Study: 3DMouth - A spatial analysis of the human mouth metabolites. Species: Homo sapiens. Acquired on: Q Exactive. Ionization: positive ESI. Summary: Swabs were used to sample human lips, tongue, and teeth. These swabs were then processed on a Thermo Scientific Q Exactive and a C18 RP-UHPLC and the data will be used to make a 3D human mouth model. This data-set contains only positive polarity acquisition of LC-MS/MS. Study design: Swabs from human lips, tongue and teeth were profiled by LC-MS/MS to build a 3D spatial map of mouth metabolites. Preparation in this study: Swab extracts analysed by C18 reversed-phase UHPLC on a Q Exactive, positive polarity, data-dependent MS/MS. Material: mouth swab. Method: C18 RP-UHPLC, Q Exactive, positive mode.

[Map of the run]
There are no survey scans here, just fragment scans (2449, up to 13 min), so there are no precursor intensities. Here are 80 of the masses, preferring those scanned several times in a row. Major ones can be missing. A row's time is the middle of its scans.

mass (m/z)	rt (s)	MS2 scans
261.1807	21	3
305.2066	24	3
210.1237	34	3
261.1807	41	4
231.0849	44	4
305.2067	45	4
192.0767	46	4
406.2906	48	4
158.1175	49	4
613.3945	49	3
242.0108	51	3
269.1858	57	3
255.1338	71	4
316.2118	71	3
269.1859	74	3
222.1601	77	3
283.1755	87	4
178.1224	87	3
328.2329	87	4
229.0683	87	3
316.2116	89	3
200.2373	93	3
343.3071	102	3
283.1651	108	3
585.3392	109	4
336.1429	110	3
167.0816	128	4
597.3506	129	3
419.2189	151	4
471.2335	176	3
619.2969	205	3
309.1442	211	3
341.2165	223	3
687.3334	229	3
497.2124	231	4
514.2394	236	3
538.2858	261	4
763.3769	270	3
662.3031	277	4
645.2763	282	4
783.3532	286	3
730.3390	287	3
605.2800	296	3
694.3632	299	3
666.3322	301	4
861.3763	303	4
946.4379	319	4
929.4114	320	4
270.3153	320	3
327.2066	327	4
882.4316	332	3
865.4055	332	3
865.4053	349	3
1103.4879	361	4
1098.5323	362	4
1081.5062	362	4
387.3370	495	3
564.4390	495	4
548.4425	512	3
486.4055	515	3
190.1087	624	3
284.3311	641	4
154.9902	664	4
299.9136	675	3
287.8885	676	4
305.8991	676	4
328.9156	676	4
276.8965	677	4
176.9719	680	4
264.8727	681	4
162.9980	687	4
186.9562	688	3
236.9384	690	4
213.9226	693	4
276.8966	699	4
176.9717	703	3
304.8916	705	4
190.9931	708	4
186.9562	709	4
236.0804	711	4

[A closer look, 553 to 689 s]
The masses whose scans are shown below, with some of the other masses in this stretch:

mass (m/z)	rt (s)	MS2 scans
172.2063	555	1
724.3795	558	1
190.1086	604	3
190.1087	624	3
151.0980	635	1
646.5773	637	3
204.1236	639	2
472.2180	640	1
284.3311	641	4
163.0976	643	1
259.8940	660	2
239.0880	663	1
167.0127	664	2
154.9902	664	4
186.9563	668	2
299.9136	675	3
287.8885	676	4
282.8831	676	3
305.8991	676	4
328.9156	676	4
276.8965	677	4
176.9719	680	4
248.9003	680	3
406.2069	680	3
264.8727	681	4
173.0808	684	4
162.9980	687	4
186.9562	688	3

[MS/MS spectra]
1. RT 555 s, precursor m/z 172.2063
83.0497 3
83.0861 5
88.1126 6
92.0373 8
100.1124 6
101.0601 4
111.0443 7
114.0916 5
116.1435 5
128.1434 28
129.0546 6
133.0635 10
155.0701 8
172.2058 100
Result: Ion formula probably C11H26N+. A better scan would help confirm this.

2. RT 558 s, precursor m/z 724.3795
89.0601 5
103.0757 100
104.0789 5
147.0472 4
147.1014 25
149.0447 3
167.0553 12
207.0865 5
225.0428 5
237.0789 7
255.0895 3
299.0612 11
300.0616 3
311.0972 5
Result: Candidate ion formulas, none certain: C33H58NO16+ 0.31.

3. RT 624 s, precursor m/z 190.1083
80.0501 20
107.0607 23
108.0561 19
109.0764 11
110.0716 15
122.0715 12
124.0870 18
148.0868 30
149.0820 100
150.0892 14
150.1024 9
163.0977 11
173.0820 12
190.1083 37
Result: Composition C9H12N5+; not identified further.
Peak assignments: 190.1083 C9H12N5+ precursor; 163.0977 C8H11N4+ loss of HCN; 150.1024 C8H12N3+ loss of CN2; 149.0820 C7H9N4+ loss of C2H3N; 148.0868 C8H10N3+ loss of CH2N2; 124.0870 C6H10N3+ loss of C3H2N2; 122.0715 C6H8N3+ loss of C3H4N2; 110.0716 C5H8N3+ loss of C4H4N2; 109.0764 C6H9N2+ loss of C3H3N3; 108.0561 C5H6N3+ loss of C4H6N2; 107.0607 C6H7N2+ loss of C3H5N3; 80.0501 C5H6N+

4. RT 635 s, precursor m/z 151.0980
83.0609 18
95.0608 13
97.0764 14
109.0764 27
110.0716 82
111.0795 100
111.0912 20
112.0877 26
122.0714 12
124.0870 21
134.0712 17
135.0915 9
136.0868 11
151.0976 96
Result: Composition C7H11N4+; not identified further.
Peak assignments: 151.0976 C7H11N4+ precursor; 134.0712 C7H8N3+ loss of NH3; 124.0870 C6H10N3+ loss of HCN; 122.0714 C6H8N3+ loss of CH3N; 112.0877 C5H10N3+ loss of C2HN; 111.0912 C6H11N2+ loss of CN2; 110.0716 C5H8N3+ loss of C2H3N; 109.0764 C6H9N2+ loss of CH2N2; 97.0764 C5H9N2+ loss of C2H2N2; 95.0608 C5H7N2+ loss of C2H4N2; 83.0609 C4H7N2+ loss of C3H4N2

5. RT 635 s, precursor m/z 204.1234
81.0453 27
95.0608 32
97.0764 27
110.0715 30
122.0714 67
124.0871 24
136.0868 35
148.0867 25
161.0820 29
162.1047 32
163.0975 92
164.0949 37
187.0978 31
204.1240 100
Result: Composition C10H14N5+; not identified further.
Peak assignments: 204.1240 C10H14N5+ precursor; 187.0978 C10H11N4+ loss of NH3; 164.0949 C7H10N5+ loss of C3H4; 163.0975 C8H11N4+ loss of C2H3N; 162.1047 C9H12N3+ loss of CH2N2; 161.0820 C8H9N4+ loss of C2H5N; 148.0867 C8H10N3+ loss of C2H4N2; 136.0868 C7H10N3+ loss of C3H4N2; 124.0871 C6H10N3+ loss of C4H4N2; 122.0714 C6H8N3+ loss of C4H6N2; 110.0715 C5H8N3+ loss of C5H6N2; 97.0764 C5H9N2+; 95.0608 C5H7N2+; 81.0453 C4H5N2+

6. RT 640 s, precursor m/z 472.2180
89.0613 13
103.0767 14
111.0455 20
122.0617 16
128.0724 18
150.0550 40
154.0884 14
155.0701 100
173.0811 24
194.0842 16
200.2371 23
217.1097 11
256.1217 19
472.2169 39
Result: Composition C20H35NNaO10+; not identified further. Another ion of the same compound would help confirm this.
Peak assignments: 472.2169 C20H35NNaO10+ precursor; 217.1097 C10H17O5+; 200.2371 C13H30N+; 154.0884 C8H12NO2+; 150.0550 C8H8NO2+; 128.0724 C6H10NO2+; 122.0617 C7H8NO+; 111.0455 C6H7O2+; 103.0767 C5H11O2+; 89.0613 C4H9O2+

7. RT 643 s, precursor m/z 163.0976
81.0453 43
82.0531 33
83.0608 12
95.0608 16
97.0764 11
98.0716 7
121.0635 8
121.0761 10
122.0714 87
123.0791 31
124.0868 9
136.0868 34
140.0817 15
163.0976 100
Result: Composition C8H11N4+; not identified further.
Peak assignments: 163.0976 C8H11N4+ precursor; 136.0868 C7H10N3+ loss of HCN; 124.0868 C6H10N3+ loss of C2HN; 122.0714 C6H8N3+ loss of C2H3N; 121.0761 C7H9N2+ loss of CH2N2; 98.0716 C4H8N3+ loss of C4H3N; 97.0764 C5H9N2+ loss of C3H2N2; 95.0608 C5H7N2+ loss of C3H4N2; 83.0608 C4H7N2+ loss of C4H4N2; 81.0453 C4H5N2+ loss of C4H6N2

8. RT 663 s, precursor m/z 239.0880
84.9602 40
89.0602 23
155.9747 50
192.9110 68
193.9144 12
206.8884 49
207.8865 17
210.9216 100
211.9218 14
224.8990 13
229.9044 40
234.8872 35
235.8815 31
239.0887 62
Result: Composition C10H16NaO5+; not identified further. Another ion of the same compound would help confirm this. Some main peaks are unassigned, so the spectrum may be mixed.

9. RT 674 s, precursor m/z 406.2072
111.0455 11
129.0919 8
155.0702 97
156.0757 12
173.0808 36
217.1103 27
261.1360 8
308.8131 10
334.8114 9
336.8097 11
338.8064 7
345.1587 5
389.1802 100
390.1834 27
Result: Composition C18H32NO9+; not identified further. Class: Carboxylic acids and derivatives.
Peak assignments: 389.1802 C18H29O9+ loss of NH3; 345.1587 C16H25O8+ loss of C2H7NO; 261.1360 C12H21O6+; 129.0919 C7H13O2+; 111.0455 C6H7O2+

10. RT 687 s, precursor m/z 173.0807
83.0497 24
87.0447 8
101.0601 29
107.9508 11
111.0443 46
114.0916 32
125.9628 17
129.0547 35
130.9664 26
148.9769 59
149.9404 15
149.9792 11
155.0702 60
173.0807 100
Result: Composition C8H13O4+; not identified further. May be an in-source fragment.
Peak assignments: 129.0547 C6H9O3+ loss of C2H4O; 111.0443 C6H7O2+ loss of C2H6O2; 101.0601 C5H9O2+ loss of C3H4O2; 87.0447 C4H7O2+ loss of C4H6O2; 83.0497 C5H7O+ loss of C3H6O3

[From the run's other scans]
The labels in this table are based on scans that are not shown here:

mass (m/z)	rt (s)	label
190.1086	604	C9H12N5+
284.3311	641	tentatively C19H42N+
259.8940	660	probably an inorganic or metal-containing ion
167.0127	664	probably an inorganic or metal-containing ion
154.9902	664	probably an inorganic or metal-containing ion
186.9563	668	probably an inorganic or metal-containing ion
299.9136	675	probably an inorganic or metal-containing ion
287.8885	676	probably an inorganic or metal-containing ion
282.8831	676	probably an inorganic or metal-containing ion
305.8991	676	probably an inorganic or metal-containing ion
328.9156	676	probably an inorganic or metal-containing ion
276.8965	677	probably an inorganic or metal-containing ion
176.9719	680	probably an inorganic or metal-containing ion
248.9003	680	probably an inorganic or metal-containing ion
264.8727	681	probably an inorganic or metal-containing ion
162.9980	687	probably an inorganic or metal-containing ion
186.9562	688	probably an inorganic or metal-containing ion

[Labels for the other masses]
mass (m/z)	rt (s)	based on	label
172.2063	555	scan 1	tentatively C11H26N+
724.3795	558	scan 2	unlabelled
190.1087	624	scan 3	C9H12N5+
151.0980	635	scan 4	C7H11N4+
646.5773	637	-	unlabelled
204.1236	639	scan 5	C10H14N5+
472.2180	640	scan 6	probably C20H35NNaO10+
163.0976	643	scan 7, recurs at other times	C8H11N4+ (perhaps background, or a peak's tail)
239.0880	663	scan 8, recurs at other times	probably C10H16NaO5+ (the spectrum may be mixed) (perhaps background, or a peak's tail)
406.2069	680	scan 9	C18H32NO9+
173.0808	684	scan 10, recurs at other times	C8H13O4+ (perhaps background, or a peak's tail)